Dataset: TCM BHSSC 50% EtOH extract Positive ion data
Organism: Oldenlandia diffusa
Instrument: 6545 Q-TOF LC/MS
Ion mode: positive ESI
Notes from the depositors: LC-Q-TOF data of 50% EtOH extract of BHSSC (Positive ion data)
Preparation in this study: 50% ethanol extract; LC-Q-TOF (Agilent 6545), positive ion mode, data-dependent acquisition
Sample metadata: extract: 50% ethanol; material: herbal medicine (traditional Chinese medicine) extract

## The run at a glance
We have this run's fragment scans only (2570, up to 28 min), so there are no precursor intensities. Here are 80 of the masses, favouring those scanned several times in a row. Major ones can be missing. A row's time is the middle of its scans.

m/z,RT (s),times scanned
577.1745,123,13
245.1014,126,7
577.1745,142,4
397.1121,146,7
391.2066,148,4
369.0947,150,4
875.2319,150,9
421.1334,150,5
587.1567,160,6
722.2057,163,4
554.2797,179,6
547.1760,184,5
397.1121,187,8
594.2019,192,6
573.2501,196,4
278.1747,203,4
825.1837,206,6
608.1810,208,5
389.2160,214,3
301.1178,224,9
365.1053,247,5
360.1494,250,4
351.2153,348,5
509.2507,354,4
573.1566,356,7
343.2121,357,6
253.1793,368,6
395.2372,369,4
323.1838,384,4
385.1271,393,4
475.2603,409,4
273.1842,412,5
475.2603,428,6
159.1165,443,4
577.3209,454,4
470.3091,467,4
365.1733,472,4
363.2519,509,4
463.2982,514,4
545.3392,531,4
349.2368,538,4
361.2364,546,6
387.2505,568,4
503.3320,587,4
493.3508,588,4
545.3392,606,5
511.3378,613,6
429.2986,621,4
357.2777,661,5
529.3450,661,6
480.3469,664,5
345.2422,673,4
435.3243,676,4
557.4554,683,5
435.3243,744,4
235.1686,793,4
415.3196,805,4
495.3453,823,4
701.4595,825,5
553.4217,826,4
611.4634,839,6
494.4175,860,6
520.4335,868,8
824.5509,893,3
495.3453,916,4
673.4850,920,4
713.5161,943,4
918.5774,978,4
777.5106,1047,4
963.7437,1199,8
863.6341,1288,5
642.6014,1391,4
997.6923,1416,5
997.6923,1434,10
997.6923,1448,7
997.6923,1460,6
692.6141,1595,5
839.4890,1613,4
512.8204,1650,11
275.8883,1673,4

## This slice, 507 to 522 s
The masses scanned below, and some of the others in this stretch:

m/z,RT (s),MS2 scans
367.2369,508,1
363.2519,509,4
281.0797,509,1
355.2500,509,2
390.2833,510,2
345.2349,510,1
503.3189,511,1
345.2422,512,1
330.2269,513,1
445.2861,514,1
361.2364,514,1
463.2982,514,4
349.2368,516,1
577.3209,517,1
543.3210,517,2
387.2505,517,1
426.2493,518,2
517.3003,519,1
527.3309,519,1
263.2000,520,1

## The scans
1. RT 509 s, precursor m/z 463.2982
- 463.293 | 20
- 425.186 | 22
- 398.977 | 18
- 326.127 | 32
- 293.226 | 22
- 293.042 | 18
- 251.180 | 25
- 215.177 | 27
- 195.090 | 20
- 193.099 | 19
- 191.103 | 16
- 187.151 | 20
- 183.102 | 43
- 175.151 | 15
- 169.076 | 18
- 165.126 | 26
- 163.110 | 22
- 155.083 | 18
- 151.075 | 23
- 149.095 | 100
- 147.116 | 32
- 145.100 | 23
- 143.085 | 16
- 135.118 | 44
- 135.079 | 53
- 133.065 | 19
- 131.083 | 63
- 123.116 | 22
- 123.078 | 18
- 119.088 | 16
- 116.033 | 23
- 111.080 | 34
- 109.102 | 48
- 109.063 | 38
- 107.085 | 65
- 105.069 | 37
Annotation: Small ions: 145.100 C11H13+, 123.116 C9H15+, 116.033 C4H6NO3+, 109.102 C8H13+, 107.085 C8H11+, 105.069 C8H9+. No formula scored well. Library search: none.

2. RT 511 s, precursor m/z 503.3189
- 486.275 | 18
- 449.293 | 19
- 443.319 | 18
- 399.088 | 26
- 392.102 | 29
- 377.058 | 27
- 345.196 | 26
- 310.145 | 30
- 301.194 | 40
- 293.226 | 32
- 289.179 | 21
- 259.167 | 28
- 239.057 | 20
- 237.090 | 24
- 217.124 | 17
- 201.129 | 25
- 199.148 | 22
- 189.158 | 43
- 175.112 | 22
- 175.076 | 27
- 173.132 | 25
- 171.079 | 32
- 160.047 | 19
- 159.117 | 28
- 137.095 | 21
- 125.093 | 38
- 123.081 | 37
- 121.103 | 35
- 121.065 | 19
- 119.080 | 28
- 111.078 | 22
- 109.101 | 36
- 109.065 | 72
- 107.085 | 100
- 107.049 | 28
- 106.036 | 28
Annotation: Small ions: 173.132 C13H17+, 159.117 C12H15+, 123.081 C8H11O+, 121.065 C8H9O+, 119.080 C4H11N2O2+, 109.101 C8H13+, 107.085 C8H11+. No formula scored well. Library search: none.

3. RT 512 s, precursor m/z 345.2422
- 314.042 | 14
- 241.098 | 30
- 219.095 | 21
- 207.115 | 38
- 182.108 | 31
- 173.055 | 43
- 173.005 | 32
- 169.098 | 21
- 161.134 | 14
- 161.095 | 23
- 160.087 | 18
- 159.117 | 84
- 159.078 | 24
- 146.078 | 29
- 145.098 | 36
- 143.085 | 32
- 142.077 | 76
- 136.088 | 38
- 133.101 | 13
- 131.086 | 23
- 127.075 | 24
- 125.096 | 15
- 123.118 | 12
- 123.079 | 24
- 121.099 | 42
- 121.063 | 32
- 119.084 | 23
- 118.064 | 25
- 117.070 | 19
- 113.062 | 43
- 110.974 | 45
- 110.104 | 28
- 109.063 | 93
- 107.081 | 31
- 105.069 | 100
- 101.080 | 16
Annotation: Ion formula C22H33O3+; adduct and structure open. Confidence 0.99.
Chance of each structure for C22H32O3 [M+H]+: Metenolone acetate, CC(=O)OC1CCC2C3CCC4CC(=O)C=C(C)C4(C)C3CCC12C (23%); CCC1CC2C3CCC4=CC(=O)CCC4C3CCC2(C)C1C(=O)CO (5%); none of these (72%)
Peak formulas, by exact mass: 161.095 = C11H13O+; 159.117 = C12H15+; 143.085 = C11H11+; 133.101 = C10H13+; 131.086 = C10H11+; 127.075 = C7H11O2+; 125.096 = C8H13O+; 123.079 = C8H11O+; 121.099 = C9H13+; 119.084 = C9H11+; 117.070 = C9H9+; 109.063 = C7H9O+; 105.069 = C8H9+

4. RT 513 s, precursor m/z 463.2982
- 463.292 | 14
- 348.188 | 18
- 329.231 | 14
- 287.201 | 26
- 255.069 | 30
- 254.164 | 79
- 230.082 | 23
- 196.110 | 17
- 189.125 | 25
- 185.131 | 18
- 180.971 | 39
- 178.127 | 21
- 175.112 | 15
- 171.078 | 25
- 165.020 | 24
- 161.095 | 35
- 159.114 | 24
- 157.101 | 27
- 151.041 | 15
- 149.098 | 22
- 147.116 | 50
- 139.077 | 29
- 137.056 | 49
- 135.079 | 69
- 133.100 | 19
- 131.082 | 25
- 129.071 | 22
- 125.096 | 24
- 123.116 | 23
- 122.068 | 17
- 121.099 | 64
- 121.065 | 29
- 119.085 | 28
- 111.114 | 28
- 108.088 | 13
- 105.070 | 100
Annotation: Small ions: 157.101 C12H13+, 133.100 C10H13+, 123.116 C9H15+, 119.085 C9H11+, 105.070 C8H9+. No formula scored well. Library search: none.

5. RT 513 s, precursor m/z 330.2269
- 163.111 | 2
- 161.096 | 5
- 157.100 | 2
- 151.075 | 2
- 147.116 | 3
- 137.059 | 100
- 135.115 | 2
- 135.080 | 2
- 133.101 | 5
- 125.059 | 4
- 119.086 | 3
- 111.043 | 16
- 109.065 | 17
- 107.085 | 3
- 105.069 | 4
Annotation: Tentative composition C17H32NO5+. Confidence 0.82.
Peak formulas, by exact mass: 161.096 = C11H13O+; 137.059 = C8H9O2+; 133.101 = C10H13+; 111.043 = C6H7O2+; 109.065 = C7H9O+

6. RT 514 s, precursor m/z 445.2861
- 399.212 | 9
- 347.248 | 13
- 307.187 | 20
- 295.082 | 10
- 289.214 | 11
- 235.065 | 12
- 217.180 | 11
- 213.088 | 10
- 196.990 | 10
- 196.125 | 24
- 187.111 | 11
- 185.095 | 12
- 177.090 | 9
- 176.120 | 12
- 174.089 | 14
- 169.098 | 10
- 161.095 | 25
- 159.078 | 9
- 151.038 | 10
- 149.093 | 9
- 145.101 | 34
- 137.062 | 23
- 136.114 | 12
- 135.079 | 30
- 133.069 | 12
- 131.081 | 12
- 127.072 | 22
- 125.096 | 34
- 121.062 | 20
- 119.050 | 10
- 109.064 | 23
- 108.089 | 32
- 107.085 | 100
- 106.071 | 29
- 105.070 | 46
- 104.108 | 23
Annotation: Small ions: 145.101 C11H13+, 107.085 C8H11+, 105.070 C8H9+, 104.108 C5H14NO+. Possible markers: 104.108 (choline). No formula scored well. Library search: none.

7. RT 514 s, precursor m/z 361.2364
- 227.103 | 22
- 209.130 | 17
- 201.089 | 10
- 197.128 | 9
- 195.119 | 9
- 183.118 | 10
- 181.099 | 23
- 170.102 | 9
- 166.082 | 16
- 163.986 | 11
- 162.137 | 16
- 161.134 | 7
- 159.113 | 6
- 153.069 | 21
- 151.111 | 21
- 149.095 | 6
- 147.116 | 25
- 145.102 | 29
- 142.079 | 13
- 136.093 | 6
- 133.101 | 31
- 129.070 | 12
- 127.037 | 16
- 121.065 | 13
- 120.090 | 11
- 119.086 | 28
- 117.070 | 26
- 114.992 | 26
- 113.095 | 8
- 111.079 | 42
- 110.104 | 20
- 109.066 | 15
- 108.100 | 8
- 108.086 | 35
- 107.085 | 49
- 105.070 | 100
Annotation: Ion formula C22H33O4+; adduct and structure open. Confidence 0.98.
Peak formulas, by exact mass: 201.089 = C13H13O2+; 181.099 = C14H13+; 153.069 = C12H9+; 151.111 = C10H15O+; 149.095 = C10H13O+; 147.116 = C11H15+; 145.102 = C11H13+; 133.101 = C10H13+; 129.070 = C10H9+; 121.065 = C8H9O+; 119.086 = C9H11+; 117.070 = C9H9+; 113.095 = C7H13O+; 111.079 = C7H11O+; 107.085 = C8H11+; 105.070 = C8H9+

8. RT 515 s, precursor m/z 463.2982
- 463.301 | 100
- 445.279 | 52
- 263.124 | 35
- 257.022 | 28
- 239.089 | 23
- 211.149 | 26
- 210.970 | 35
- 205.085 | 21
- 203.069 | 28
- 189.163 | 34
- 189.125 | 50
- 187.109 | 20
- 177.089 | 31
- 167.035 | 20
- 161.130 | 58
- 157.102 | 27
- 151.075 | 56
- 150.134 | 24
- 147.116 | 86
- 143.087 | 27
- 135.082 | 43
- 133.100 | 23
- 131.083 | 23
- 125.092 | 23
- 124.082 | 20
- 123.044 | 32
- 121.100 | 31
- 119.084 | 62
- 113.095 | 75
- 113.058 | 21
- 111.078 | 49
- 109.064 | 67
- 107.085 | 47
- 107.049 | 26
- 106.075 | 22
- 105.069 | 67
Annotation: Small ions: 133.100 C10H13+, 105.069 C8H9+. No formula scored well. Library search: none.

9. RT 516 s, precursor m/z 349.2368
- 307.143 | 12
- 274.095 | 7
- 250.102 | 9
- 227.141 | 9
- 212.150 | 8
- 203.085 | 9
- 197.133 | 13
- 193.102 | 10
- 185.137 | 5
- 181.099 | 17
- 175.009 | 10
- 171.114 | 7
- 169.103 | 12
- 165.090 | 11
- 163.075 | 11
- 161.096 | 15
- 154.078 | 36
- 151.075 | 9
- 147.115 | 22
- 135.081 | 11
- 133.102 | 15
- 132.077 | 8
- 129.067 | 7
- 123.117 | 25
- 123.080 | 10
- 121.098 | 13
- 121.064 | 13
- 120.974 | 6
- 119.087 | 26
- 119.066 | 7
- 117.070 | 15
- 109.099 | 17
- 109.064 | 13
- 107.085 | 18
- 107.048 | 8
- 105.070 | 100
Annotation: Likely formula C21H32O4 ([M+H]+, ion C21H33O4+). Confidence 0.83.
Peak formulas, by exact mass: 165.090 = C10H13O2+; 163.075 = C10H11O2+; 161.096 = C11H13O+; 151.075 = C9H11O2+; 147.115 = C11H15+; 135.081 = C9H11O+; 133.102 = C10H13+; 123.117 = C9H15+; 123.080 = C8H11O+; 121.064 = C8H9O+; 117.070 = C9H9+; 109.064 = C7H9O+; 107.085 = C8H11+; 107.048 = C7H7O+; 105.070 = C8H9+

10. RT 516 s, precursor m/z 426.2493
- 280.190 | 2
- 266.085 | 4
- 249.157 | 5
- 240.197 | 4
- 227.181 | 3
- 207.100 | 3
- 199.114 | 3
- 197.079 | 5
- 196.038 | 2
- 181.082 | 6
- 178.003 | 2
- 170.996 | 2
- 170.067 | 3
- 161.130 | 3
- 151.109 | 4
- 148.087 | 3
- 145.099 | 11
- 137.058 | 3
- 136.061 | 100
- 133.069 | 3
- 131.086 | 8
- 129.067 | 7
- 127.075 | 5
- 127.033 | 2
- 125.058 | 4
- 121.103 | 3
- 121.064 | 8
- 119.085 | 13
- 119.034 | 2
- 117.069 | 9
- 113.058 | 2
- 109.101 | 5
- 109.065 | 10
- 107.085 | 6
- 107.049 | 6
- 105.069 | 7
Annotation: Small ions: 131.086 C10H11+, 105.069 C8H9+. No formula scored well. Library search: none.

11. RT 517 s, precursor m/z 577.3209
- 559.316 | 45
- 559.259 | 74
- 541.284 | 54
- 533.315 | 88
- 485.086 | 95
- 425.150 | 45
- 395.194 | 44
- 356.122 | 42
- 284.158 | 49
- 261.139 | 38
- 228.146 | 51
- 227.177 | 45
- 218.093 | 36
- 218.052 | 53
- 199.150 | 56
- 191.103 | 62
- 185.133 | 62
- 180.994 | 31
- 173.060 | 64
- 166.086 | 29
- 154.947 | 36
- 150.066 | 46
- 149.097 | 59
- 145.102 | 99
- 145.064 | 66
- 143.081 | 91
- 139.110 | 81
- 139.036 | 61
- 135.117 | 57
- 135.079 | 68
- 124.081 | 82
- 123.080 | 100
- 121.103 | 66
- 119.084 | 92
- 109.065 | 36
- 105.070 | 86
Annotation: Small ions: 145.102 C11H13+, 135.117 C10H15+, 105.070 C8H9+. No formula scored well. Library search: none.

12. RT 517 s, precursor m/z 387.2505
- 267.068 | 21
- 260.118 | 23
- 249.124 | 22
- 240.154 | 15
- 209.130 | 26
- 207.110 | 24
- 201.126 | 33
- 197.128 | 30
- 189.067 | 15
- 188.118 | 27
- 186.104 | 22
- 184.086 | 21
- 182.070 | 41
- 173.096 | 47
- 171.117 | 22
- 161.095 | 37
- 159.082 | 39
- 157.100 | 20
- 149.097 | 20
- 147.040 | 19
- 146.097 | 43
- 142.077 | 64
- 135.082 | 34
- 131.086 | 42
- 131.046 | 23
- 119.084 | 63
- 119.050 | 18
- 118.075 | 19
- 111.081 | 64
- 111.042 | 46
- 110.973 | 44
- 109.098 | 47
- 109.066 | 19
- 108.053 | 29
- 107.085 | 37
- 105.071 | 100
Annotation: Tentative composition C24H35O4+. The call may need more than this one scan. Confidence 0.68.
Chance of each structure for C24H34O4 [M+H]+: Bufalin, CC12CCC(O)CC1CCC1C2CCC2(C)C(c3ccc(=O)oc3)CCC12O (18%); none of these (82%)
Peak formulas, by exact mass: 201.126 = C14H17O+; 173.096 = C12H13O+; 171.117 = C13H15+; 161.095 = C11H13O+; 157.100 = C12H13+; 131.086 = C10H11+; 119.084 = C9H11+; 119.050 = C8H7O+; 111.081 = C7H11O+; 109.066 = C7H9O+; 107.085 = C8H11+; 105.071 = C8H9+

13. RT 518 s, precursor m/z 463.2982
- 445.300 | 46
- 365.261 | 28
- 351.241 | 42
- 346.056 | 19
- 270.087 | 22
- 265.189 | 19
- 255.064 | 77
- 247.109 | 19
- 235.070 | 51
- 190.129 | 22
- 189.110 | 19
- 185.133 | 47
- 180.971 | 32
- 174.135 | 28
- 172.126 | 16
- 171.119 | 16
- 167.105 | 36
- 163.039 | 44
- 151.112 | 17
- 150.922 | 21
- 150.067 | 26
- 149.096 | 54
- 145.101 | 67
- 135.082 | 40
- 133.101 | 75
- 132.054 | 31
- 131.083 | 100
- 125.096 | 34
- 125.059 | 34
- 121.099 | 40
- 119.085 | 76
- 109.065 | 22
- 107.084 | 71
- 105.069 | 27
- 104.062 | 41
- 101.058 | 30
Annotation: Small ions: 149.096 C10H13O+, 145.101 C11H13+, 133.101 C10H13+, 109.065 C7H9O+, 105.069 C8H9+. No formula scored well. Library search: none.

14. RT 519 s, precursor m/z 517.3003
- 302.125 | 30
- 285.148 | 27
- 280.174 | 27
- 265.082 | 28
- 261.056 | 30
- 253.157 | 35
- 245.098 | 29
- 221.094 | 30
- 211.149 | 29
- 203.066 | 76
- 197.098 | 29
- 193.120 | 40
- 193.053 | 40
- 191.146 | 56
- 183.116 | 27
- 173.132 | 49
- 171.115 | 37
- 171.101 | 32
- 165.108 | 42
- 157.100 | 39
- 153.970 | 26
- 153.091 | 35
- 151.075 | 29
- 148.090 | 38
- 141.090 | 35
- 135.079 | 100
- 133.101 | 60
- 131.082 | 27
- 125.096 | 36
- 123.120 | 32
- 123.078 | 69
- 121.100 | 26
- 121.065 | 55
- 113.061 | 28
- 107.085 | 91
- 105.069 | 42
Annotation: Small ions: 173.132 C13H17+, 133.101 C10H13+, 107.085 C8H11+, 105.069 C8H9+. No formula scored well. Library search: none.

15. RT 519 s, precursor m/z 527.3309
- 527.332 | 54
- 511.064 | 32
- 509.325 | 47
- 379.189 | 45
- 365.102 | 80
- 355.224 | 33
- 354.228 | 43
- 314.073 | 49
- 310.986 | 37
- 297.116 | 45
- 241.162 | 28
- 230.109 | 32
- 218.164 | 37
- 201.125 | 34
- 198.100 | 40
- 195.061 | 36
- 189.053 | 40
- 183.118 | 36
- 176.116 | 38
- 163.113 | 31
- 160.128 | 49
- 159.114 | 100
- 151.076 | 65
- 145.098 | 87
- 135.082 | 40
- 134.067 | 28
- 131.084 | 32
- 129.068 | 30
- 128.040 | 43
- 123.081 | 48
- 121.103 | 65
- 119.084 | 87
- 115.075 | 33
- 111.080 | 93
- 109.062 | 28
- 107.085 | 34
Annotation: Small ions: 123.081 C8H11O+, 107.085 C8H11+. No formula scored well. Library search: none.

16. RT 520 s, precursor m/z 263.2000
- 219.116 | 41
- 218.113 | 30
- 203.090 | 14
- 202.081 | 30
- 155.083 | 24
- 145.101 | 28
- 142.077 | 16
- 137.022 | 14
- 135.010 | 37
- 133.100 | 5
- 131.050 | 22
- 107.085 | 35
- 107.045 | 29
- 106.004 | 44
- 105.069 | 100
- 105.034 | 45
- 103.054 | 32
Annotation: Tentative composition C17H27O2+.

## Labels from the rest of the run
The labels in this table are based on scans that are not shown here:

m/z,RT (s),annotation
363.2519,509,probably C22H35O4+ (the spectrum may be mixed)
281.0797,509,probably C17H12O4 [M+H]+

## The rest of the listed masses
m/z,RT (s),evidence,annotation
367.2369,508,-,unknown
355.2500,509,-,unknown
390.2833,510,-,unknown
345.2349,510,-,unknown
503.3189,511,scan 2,unknown
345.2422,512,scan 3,C22H33O3+
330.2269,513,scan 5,tentatively C17H32NO5+
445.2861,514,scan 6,unknown
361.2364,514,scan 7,C22H33O4+
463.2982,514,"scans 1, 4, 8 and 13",unknown
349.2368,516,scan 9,probably C21H32O4 [M+H]+
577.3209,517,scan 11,unknown
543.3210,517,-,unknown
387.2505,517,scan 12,tentatively C24H35O4+
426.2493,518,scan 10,unknown
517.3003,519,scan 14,unknown
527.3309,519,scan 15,unknown
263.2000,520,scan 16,tentatively C17H27O2+